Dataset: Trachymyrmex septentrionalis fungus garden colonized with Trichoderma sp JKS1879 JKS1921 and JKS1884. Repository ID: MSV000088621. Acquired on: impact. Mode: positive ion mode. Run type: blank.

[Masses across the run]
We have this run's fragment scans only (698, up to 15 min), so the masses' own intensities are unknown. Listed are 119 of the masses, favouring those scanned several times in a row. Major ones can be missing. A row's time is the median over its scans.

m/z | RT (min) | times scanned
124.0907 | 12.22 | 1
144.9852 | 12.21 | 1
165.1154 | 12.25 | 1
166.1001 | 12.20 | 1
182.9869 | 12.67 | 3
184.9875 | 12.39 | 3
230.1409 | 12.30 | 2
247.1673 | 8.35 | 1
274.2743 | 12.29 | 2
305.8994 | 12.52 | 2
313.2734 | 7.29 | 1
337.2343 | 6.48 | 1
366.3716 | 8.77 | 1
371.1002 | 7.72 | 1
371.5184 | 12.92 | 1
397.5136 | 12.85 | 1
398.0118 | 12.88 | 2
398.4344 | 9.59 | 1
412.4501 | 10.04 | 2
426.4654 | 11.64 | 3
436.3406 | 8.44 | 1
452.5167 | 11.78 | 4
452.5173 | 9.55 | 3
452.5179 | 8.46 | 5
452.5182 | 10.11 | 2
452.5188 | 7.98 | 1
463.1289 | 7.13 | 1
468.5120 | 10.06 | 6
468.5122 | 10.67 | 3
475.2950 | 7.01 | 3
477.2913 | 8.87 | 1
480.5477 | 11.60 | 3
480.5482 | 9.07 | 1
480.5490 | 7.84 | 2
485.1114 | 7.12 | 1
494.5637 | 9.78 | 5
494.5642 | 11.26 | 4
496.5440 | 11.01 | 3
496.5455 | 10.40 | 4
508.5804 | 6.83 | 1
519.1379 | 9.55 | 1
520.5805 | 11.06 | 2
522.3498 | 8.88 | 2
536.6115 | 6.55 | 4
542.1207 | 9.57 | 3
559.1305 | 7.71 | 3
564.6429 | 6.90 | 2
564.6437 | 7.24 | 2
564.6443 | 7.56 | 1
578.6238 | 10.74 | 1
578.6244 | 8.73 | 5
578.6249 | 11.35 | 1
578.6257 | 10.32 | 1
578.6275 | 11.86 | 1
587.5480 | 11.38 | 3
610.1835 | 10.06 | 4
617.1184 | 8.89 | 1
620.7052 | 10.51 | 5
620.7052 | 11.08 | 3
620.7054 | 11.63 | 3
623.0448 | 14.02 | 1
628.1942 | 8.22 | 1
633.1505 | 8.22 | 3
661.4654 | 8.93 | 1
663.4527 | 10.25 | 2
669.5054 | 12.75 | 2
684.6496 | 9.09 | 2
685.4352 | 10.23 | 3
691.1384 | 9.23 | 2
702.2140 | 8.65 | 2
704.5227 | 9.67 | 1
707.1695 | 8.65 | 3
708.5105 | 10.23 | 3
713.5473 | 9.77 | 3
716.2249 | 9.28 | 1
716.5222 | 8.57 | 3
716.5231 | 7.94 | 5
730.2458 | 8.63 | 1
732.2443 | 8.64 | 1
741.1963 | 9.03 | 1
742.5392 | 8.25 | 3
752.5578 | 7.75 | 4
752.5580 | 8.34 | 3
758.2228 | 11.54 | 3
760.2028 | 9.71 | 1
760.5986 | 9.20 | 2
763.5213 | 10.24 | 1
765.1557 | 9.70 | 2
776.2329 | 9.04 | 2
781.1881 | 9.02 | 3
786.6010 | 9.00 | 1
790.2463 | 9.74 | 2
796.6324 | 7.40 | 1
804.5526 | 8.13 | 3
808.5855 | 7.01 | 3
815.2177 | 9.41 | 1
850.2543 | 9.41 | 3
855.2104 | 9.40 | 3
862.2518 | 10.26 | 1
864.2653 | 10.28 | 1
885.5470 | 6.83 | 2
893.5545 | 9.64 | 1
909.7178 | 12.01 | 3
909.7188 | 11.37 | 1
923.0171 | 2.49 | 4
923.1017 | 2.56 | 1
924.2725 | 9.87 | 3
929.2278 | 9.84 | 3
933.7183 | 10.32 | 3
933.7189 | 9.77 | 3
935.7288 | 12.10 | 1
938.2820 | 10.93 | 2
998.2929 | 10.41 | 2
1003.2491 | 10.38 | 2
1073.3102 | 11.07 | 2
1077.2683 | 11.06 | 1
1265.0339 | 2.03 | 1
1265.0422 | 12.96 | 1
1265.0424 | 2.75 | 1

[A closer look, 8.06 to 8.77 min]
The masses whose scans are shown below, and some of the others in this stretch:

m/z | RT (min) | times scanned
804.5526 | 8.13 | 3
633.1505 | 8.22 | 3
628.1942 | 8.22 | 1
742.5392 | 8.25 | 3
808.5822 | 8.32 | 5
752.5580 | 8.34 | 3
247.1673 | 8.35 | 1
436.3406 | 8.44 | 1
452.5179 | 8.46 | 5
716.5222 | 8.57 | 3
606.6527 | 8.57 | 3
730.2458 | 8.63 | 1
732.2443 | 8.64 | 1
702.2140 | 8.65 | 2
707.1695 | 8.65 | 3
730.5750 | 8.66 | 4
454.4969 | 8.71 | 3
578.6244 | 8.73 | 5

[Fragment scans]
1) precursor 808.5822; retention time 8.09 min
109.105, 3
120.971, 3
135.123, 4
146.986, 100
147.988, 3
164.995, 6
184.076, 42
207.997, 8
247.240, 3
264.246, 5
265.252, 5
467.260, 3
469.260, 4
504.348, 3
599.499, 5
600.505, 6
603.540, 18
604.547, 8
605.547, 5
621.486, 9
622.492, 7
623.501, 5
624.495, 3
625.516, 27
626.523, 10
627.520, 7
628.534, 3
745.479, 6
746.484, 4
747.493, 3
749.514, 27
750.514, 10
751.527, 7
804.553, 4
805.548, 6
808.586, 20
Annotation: Likely the lipid PC 38:5 (C46H82NO8P, [M+H]+).
Annotated peaks:
808.586 = precursor
751.527 = C43H76O8P+ (C3H7N lost)
750.514 = C42H73NO8P+ (C4H10 lost)
749.514 = C43H74O8P+ (C3H9N lost)
623.501 = C34H72O7P+
621.486 = C34H70O7P+
603.540 = C39H71O4+
265.252 = C18H33O+
184.076 = C12H10NO+
164.995 = C4H6O5P+
146.986 = C4H4O4P+

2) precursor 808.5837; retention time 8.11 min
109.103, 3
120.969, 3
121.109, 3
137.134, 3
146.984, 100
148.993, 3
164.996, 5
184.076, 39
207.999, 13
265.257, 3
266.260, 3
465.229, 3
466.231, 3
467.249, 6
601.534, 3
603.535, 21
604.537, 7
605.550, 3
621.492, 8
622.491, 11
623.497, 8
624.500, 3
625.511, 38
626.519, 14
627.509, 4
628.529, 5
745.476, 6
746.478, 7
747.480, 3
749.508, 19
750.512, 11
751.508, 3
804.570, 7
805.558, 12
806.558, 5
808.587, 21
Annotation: Likely the lipid PC 38:5 (C46H82NO8P, [M+H]+).
Annotated peaks:
808.587 = precursor
750.512 = C42H73NO8P+ (C4H10 lost)
603.535 = C39H71O4+
164.996 = C4H6O5P+
146.984 = C4H4O4P+

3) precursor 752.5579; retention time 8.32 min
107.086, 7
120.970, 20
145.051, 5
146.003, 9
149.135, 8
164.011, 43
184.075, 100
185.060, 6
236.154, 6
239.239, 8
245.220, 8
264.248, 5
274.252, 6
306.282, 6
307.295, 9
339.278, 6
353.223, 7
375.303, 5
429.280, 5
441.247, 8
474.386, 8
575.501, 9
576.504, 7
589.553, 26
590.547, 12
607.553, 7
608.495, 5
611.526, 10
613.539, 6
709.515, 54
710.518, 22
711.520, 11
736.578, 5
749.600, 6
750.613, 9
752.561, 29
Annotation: Ion formula probably C43H79NO7P+. Likely class: Glycerophospholipids.
Annotated peaks:
752.561 = precursor
709.515 = C41H74O7P+ (C2H5N lost)
607.553 = C42H71O2+
576.504 = C36H66NO4+
429.280 = C23H42O5P+
375.303 = C21H44O3P+
353.223 = C20H34O3P+
306.282 = C20H36NO+
239.239 = C16H31O+
184.075 = C5H15NO4P+
164.011 = C4H7NO4P+
145.051 = C6H9O4+
120.970 = C2H2O4P+
107.086 = C8H11+

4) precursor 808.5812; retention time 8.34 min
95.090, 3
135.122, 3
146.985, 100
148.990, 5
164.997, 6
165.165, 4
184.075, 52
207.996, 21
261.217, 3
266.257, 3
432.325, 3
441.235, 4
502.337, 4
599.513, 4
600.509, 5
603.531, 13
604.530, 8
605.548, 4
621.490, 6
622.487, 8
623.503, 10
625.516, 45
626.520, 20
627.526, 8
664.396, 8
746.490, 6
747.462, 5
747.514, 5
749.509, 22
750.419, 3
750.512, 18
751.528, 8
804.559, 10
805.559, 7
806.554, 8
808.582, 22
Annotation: Likely the lipid PC 38:5 (C46H82NO8P, [M+H]+).
Annotated peaks:
808.582 = precursor
751.528 = C43H76O8P+ (C3H7N lost)
750.512 = C42H73NO8P+ (C4H10 lost)
622.487 = C33H69NO7P+
621.490 = C34H70O7P+
165.165 = C12H21+
164.997 = C4H6O5P+
146.985 = C4H4O4P+

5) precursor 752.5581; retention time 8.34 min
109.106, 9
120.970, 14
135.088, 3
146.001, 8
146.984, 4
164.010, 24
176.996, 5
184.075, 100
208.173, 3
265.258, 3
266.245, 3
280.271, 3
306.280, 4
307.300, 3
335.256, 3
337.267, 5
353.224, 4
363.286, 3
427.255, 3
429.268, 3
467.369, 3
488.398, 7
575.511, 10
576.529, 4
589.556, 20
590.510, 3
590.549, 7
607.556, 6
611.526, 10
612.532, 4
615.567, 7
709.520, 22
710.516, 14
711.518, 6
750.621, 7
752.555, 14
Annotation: Ion formula probably C43H79NO7P+.
Annotated peaks:
752.555 = precursor
710.516 = C40H73NO7P+ (C3H6 lost)
709.520 = C41H74O7P+ (C2H5N lost)
589.556 = C39H73O3+
184.075 = C5H15NO4P+
176.996 = C5H6O5P+
146.001 = C4H5NO3P+
120.970 = C2H2O4P+

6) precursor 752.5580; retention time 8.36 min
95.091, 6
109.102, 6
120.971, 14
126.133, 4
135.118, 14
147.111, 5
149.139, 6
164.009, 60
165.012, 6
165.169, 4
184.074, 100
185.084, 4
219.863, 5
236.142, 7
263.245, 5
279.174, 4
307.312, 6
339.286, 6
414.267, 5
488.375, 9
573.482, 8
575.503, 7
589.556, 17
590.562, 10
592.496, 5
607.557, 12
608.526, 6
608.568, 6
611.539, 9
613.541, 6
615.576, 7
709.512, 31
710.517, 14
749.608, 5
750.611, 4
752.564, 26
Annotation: Ion formula probably C41H80NNaO7P+. Another ion of the same compound would help confirm this.
Annotated peaks:
752.564 = precursor
611.539 = C39H72NaO3+
488.375 = C28H51NNaO4+
339.286 = C19H40NaO3+
164.009 = C2H8NNaO4P+
135.118 = C10H15+
109.102 = C8H13+

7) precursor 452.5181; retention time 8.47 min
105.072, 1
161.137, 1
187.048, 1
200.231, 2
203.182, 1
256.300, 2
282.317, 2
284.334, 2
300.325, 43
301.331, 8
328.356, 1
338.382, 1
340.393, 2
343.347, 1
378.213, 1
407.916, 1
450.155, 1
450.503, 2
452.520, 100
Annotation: Ion formula probably C31H66N+.

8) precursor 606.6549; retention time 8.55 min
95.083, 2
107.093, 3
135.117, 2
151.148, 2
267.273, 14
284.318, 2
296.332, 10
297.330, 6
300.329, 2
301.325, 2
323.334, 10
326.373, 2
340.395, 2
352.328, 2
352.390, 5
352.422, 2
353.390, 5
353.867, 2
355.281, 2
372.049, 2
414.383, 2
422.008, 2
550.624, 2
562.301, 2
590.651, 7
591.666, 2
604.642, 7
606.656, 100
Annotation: Ion formula probably C41H84NO+. This scan alone may not settle the call.

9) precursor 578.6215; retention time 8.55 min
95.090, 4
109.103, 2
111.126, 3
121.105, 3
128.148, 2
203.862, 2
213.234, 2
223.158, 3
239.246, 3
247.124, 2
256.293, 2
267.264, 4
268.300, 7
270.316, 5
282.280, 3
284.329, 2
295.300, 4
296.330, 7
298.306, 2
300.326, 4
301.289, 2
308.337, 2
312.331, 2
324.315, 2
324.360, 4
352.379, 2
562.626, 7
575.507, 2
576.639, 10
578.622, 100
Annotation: Ion formula probably C39H80NO+.

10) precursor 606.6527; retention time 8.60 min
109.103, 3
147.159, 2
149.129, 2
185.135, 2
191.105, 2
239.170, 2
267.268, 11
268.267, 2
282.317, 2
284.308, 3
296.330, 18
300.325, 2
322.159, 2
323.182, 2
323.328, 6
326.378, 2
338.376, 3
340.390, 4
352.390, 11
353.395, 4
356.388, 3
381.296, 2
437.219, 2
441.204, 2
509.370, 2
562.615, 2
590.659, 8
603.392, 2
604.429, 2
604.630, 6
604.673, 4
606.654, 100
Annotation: Ion formula probably C41H84NO+. This scan alone may not settle the call.

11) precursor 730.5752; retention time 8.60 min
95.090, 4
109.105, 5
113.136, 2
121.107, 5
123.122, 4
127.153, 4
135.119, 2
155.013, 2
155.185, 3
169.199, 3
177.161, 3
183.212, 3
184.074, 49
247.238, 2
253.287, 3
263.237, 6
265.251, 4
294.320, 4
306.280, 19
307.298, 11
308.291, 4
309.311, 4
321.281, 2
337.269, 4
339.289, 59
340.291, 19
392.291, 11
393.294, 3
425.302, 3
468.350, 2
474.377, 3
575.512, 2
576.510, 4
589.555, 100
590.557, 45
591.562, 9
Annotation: Composition C41H81NO7P+; not identified further. Likely class: Glycerophospholipids.
Annotated peaks:
339.289 = C21H39O3+
306.280 = C20H36NO+
263.237 = C18H31O+
184.074 = C5H15NO4P+

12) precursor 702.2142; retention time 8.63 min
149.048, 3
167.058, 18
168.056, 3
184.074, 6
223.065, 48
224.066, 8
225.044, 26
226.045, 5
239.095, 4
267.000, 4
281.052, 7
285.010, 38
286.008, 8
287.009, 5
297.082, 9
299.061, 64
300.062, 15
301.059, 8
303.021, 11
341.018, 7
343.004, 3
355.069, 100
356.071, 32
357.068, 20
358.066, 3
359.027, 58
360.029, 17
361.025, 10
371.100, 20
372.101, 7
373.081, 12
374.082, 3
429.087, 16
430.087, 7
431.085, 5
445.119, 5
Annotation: Reads as siloxane background ion.

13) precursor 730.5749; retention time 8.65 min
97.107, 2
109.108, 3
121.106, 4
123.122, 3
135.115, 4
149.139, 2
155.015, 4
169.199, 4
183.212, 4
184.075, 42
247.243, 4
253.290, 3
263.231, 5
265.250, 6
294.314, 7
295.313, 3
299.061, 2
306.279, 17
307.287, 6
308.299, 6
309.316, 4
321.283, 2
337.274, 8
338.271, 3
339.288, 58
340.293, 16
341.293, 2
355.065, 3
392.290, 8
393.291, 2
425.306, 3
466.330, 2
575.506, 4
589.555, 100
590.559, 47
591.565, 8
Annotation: Composition C41H81NO7P+; not identified further. Likely class: Glycerophospholipids.
Annotated peaks:
589.555 = C39H73O3+
337.274 = C21H37O3+
306.279 = C20H36NO+
247.243 = C18H31+
184.075 = C5H15NO4P+

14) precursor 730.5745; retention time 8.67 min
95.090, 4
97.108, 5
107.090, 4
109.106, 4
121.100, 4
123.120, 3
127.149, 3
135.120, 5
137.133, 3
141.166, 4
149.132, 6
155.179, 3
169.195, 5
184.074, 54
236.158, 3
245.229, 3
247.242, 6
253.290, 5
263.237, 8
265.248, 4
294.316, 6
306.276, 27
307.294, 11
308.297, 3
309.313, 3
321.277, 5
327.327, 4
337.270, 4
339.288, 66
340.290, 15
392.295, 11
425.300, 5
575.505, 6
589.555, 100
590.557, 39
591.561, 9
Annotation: Composition C41H81NO7P+; not identified further. Likely class: Glycerophospholipids.
Annotated peaks:
589.555 = C39H73O3+
575.505 = C37H67O4+
327.327 = C21H43O2+
294.316 = C20H40N+
263.237 = C18H31O+
253.290 = C18H37+
247.242 = C18H31+
184.074 = C5H15NO4P+
169.195 = C12H25+
149.132 = C11H17+
141.166 = C10H21+

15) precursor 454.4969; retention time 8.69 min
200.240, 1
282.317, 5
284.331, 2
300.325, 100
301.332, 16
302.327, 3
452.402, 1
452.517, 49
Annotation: Ion formula probably C30H64NO+.
Annotated peaks:
300.325 = C19H42NO+
282.317 = C19H40N+

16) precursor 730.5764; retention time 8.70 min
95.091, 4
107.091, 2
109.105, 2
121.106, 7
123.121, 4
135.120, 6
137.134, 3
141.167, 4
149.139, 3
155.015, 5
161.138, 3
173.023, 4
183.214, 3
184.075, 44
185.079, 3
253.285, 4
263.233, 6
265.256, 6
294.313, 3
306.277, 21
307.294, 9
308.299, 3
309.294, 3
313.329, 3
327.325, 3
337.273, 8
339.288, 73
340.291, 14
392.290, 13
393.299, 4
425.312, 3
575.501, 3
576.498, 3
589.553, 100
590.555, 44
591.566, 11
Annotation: Ion formula probably C41H81NO7P+. Likely class: Glycerophospholipids. This scan alone may not settle the call.
Annotated peaks:
184.075 = C5H15NO4P+

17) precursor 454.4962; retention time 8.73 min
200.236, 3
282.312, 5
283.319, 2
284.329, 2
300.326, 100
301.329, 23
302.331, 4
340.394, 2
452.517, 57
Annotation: Ion formula probably C30H64NO+.
Annotated peaks:
300.326 = C19H42NO+

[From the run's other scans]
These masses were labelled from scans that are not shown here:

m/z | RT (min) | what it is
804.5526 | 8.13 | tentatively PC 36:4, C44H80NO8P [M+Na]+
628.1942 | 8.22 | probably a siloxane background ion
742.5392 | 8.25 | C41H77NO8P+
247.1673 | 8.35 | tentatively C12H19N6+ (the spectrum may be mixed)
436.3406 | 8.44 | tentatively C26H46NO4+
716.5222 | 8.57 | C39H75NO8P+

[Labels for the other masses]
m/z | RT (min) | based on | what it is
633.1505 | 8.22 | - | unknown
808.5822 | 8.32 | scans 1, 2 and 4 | likely PC 38:5, C46H82NO8P [M+H]+
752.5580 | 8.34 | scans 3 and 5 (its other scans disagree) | tentatively C43H79NO7P+
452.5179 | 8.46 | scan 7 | tentatively C31H66N+
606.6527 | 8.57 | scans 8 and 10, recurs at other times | tentatively C41H84NO+ (perhaps background, or a peak's tail)
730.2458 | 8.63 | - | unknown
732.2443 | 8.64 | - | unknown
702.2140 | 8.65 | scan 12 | probably a siloxane background ion
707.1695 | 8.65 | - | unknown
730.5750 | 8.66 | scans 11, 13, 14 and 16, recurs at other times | C41H81NO7P+ (perhaps background, or a peak's tail)
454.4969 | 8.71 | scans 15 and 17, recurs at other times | tentatively C30H64NO+ (perhaps background, or a peak's tail)
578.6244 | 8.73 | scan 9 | tentatively C39H80NO+